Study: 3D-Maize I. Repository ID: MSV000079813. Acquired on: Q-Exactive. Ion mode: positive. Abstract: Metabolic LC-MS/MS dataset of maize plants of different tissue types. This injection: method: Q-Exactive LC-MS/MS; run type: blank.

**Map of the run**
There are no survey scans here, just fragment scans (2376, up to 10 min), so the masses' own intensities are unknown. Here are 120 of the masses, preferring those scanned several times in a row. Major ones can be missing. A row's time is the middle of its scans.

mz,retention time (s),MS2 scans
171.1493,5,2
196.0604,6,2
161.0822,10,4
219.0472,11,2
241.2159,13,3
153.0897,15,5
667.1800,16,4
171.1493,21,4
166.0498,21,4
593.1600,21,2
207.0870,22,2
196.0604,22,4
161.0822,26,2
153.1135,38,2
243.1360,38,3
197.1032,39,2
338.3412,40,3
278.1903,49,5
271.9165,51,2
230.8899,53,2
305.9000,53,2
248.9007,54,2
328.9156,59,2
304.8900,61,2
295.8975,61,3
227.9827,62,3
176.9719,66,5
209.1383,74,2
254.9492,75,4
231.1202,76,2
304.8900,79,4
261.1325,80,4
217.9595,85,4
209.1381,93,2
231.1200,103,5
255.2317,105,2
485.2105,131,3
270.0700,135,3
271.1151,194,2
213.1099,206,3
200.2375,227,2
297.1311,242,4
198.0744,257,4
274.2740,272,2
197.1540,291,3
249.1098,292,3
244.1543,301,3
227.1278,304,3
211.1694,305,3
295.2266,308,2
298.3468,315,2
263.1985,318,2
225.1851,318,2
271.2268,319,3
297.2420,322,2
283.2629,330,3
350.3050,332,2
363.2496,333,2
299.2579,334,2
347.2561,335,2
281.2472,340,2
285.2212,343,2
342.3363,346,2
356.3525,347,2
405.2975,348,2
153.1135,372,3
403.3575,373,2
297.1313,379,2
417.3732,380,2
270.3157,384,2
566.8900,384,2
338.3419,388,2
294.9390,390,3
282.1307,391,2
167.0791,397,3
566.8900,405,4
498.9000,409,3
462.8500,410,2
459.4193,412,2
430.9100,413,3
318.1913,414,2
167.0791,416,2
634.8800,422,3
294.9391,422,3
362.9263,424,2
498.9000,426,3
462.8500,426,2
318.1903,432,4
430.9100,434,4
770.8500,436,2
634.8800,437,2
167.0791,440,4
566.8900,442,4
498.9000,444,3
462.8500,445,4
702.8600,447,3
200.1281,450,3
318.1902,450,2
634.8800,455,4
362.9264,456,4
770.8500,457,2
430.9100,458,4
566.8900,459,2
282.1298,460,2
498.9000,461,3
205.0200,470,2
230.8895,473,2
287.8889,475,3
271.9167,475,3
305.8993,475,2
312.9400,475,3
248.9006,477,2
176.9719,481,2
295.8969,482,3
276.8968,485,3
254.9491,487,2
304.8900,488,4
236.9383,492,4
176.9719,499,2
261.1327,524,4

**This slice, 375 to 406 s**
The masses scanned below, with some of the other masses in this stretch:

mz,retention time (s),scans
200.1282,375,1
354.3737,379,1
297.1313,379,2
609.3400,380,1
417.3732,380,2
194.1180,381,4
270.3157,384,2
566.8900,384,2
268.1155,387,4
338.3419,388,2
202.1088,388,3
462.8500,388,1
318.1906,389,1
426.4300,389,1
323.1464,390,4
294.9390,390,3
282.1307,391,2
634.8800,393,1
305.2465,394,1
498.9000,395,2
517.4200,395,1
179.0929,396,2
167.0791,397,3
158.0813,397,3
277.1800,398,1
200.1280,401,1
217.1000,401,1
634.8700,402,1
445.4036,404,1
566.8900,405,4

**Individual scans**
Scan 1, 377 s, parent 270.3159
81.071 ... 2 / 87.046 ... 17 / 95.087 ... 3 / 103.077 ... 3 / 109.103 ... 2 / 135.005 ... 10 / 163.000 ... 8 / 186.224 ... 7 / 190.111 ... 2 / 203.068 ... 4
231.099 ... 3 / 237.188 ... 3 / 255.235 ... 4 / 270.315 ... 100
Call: Ion formula C18H40N+; adduct and structure open. This scan alone may not settle the call.

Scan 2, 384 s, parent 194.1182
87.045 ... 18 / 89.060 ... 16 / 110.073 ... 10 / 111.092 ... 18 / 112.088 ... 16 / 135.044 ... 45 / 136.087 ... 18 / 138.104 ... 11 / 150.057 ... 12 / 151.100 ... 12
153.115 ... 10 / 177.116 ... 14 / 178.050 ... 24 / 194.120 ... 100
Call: Neutral losses: C3H9N to 135.044. Small ions: 136.087 C7H10N3+, 89.060 C4H9O2+. Often a marker: 89.060 (polyethylene glycol unit); isomers are possible.

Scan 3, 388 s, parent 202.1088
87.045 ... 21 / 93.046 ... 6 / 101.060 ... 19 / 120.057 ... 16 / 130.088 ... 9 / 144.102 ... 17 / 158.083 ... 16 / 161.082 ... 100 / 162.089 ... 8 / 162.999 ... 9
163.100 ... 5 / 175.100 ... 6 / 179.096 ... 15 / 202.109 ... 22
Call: Ion formula C10H12N5+; adduct and structure open. This scan alone may not settle the call.

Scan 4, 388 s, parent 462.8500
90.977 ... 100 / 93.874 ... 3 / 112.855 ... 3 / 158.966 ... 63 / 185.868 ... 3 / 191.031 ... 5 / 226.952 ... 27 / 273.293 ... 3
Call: Probably not a sample metabolite as such: salt cluster ion, C4H8O10Cl2Na6K+.

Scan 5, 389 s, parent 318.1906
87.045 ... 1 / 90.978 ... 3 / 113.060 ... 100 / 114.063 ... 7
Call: Ion C15H28NO6+, likely [M+NH4]+ of C15H24O6; structure open.
Structure candidates for C15H24O6 [M+NH4]+, most likely first:
  2-[2-(2-prop-2-enoyloxypropoxy)propoxy]propyl prop-2-enoate, C=CC(=O)OCC(C)OCC(C)OCC(C)OC(=O)C=C (0.15)
  C=C(C)C(=O)OCCOCCCOCCOC(=O)C(=C)C (0.11)
  3-[3-(3-prop-2-enoyloxypropoxy)propoxy]propyl prop-2-enoate, C=CC(=O)OCCCOCCCOCCCOC(=O)C=C (0.05)
  C=CC(=O)OC(C)COCC(C)OCC(C)OC(=O)C=C (0.04)
  something else (0.65)
Peak formulas, by exact mass:
  113.060: C6H9O2+

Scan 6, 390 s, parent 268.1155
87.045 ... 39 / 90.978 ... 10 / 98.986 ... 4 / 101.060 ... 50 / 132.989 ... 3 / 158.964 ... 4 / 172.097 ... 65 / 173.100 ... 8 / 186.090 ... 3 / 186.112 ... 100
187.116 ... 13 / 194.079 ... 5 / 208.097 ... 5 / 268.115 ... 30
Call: Ion C11H19NNaO5+, likely [M+Na]+ of C11H19NO5; structure open. This ion alone may not settle the call.
Peak formulas, by exact mass:
  268.115: C11H19NNaO5+ (precursor)
  208.097: C11H14NO3+
  194.079: C8H13NNaO3+ (loss of C3H6O2)
  186.112: C9H16NO3+ (loss of C2H3NaO2)
  172.097: C8H14NO3+ (loss of C3H5NaO2)
  101.060: C5H9O2+
  87.045: C4H7O2+

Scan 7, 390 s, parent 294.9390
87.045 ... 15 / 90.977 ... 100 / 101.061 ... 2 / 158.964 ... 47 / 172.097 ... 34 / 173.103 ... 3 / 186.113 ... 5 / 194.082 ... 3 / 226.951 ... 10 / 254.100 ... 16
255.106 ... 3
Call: Reads as salt cluster ion.

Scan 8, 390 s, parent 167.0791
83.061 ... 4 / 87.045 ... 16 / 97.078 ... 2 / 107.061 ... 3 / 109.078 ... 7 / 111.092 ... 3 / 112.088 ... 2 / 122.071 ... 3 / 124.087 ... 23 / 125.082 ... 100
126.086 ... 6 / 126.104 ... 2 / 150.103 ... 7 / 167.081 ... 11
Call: Small ions: 125.082 C5H9N4+, 87.045 C4H7O2+.

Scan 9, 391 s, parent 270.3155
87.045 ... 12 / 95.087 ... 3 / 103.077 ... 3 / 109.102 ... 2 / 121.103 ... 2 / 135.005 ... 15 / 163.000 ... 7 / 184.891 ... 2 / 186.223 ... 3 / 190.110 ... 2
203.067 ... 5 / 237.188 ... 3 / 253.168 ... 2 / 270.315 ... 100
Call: Ion formula C18H40N+; adduct and structure open. This scan alone may not settle the call.

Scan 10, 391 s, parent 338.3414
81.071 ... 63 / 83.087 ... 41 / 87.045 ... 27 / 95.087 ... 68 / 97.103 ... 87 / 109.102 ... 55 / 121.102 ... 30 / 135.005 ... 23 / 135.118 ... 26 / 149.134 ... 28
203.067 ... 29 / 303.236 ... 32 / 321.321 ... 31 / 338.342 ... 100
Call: Ion C22H44NO+, likely [M+H]+ of C22H43NO; structure open.
Peak formulas, by exact mass:
  338.342: C22H44NO+ (precursor)
  149.134: C11H17+
  135.118: C10H15+
  121.102: C9H13+
  109.102: C8H13+
  97.103: C7H13+
  83.087: C6H11+
  81.071: C6H9+

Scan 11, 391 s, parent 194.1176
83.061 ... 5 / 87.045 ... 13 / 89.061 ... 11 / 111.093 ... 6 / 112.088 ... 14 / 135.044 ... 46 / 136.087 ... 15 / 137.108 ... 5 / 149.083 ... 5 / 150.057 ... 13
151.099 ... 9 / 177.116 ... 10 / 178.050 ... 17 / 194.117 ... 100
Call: Best ion formula, uncertain: C11H16NO2+.
Peak formulas, by exact mass:
  194.117: C11H16NO2+ (precursor)
  177.116: C11H15NO+•
  151.099: C9H13NO+•
  150.057: C8H8NO2+ (loss of C3H8)
  149.083: C9H11NO+•
  135.044: C8H7O2+ (loss of C3H9N)
  87.045: C4H7O2+

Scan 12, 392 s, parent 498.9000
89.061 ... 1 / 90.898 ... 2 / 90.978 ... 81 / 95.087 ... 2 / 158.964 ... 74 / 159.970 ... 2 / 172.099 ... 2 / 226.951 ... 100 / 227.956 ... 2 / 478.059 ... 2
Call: Reads as salt cluster ion.

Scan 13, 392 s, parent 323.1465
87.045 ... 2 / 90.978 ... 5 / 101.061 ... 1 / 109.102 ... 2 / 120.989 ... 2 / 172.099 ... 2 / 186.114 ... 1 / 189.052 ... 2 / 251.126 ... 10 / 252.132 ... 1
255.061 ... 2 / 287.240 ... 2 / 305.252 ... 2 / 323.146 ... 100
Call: Best ion formula, uncertain: C15H24NaO6+. This scan alone may not settle the call.

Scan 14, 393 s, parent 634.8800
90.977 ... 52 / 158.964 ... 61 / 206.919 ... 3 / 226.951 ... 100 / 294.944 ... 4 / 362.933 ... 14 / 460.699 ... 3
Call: Reads as salt cluster ion.

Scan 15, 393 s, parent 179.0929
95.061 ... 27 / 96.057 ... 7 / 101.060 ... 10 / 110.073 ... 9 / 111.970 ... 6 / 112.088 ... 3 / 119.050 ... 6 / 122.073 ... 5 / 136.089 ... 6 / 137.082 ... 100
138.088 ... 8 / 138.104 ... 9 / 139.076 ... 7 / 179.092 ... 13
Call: Ion C8H11N4O+, likely [M+H]+ of C8H10N4O; structure open.
Peak formulas, by exact mass:
  179.092: C8H11N4O+ (precursor)
  137.082: C6H9N4+ (loss of C2H2O)
  122.073: C6H8N3+ (loss of C2H3NO)
  96.057: C4H6N3+ (loss of C4H5NO)
  95.061: C5H7N2+ (loss of C3H4N2O)

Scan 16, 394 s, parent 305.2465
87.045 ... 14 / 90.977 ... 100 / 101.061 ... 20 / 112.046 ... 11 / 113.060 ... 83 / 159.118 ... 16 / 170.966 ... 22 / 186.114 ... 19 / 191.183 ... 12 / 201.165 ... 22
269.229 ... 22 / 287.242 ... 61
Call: Small ions: 159.118 C12H15+, 101.061 C5H9O2+.

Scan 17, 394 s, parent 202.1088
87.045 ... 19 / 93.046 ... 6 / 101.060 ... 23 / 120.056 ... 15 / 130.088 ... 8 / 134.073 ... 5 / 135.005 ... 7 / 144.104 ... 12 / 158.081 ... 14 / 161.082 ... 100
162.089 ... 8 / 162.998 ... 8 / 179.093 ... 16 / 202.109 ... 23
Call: Ion formula C10H12N5+; adduct and structure open. This scan alone may not settle the call.
Peak formulas, by exact mass:
  202.109: C10H12N5+ (precursor)
  161.082: C8H9N4+ (loss of C2H3N)
  120.056: C6H6N3+ (loss of C4H6N2)
  93.046: C5H5N2+

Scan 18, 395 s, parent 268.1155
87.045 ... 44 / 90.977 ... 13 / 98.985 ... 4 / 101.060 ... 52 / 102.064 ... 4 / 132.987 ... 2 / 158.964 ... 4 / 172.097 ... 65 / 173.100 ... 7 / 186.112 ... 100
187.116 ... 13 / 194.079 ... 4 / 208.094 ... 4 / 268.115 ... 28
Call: Ion C11H19NNaO5+, likely [M+Na]+ of C11H19NO5; structure open. This ion alone may not settle the call.
Peak formulas, by exact mass:
  268.115: C11H19NNaO5+ (precursor)
  186.112: C9H16NO3+ (loss of C2H3NaO2)
  172.097: C8H14NO3+ (loss of C3H5NaO2)
  101.060: C5H9O2+
  87.045: C4H7O2+

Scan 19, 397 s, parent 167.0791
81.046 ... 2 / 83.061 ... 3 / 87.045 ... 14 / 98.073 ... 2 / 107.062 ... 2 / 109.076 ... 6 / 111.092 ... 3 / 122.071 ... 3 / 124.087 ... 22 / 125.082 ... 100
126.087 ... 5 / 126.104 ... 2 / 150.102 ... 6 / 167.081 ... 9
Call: Small ions: 125.082 C5H9N4+, 87.045 C4H7O2+.

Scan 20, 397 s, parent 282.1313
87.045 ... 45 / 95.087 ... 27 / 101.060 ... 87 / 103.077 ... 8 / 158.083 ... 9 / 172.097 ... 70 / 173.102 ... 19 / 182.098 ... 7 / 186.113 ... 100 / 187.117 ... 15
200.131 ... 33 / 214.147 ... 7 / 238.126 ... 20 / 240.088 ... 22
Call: Small ions: 101.060 C5H9O2+, 87.045 C4H7O2+.

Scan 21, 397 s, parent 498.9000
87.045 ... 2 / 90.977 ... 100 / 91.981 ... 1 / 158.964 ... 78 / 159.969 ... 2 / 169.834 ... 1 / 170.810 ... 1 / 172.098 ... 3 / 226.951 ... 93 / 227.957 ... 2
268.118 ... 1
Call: Reads as salt cluster ion.

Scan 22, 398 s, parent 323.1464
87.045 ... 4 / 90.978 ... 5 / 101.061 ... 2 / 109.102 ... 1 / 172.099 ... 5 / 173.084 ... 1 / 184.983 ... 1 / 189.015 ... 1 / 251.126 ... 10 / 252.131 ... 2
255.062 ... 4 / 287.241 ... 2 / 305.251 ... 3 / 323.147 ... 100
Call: Best ion formula, uncertain: C15H24NaO6+. This scan alone may not settle the call.

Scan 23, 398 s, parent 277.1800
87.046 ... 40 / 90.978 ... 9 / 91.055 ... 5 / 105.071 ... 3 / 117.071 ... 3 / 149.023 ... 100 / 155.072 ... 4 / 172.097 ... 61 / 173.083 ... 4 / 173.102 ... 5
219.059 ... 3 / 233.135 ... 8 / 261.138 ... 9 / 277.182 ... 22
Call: Ion formula C17H25O3+; adduct and structure open.

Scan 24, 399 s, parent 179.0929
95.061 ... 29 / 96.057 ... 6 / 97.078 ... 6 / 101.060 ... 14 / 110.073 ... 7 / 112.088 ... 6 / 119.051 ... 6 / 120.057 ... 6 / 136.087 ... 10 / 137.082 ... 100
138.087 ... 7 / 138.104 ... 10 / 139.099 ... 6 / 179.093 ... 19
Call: Ion C8H11N4O+, likely [M+H]+ of C8H10N4O; structure open.
Peak formulas, by exact mass:
  179.093: C8H11N4O+ (precursor)
  137.082: C6H9N4+ (loss of C2H2O)
  136.087: C7H10N3+ (loss of HNCO)
  95.061: C5H7N2+ (loss of C3H4N2O)

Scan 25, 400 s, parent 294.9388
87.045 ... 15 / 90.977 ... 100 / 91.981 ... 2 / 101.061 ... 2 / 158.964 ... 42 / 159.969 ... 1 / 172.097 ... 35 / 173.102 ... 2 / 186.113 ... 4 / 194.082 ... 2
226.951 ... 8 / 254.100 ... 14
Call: Reads as salt cluster ion.

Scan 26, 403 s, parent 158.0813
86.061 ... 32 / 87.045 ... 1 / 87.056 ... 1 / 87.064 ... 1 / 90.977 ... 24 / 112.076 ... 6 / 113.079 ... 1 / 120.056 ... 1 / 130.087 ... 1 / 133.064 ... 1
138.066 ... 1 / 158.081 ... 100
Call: Ion formula C7H12NO3+; adduct and structure open.
Peak formulas, by exact mass:
  158.081: C7H12NO3+ (precursor)
  112.076: C6H10NO+ (loss of CH2O2)
  86.061: C4H8NO+ (loss of C3H4O2)

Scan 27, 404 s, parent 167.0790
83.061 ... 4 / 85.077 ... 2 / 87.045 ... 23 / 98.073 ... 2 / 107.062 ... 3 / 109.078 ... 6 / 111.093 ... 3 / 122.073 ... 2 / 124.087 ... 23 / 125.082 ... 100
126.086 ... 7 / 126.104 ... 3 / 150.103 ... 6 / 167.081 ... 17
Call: Small ions: 125.082 C5H9N4+, 87.045 C4H7O2+.

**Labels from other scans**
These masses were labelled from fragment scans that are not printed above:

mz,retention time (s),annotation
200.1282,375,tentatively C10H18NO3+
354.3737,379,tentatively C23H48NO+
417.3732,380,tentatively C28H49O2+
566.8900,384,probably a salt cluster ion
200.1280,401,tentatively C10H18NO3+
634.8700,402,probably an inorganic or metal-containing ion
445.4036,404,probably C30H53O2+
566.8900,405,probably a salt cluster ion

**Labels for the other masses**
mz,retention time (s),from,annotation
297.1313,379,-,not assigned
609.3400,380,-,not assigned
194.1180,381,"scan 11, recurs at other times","tentatively C11H16NO2+ (perhaps background, or a peak's tail)"
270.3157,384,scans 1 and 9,probably C18H40N+
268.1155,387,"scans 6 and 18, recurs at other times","probably C11H19NO5 [M+Na]+ (perhaps background, or a peak's tail)"
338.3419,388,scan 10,probably C22H43NO [M+H]+
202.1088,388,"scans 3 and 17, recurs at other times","probably C10H12N5+ (perhaps background, or a peak's tail)"
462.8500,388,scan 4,probably a salt cluster ion
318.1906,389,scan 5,probably C15H24O6 [M+NH4]+
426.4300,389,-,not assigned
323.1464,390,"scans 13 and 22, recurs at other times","tentatively C15H24NaO6+ (perhaps background, or a peak's tail)"
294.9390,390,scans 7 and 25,probably a salt cluster ion
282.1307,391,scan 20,not assigned
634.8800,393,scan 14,probably a salt cluster ion
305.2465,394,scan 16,not assigned
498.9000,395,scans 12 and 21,probably a salt cluster ion
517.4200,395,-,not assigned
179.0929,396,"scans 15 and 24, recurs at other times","probably C8H10N4O [M+H]+ (perhaps background, or a peak's tail)"
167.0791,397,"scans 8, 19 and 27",not assigned
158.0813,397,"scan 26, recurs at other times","C7H12NO3+ (perhaps background, or a peak's tail)"
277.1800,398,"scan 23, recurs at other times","probably C17H25O3+ (perhaps background, or a peak's tail)"
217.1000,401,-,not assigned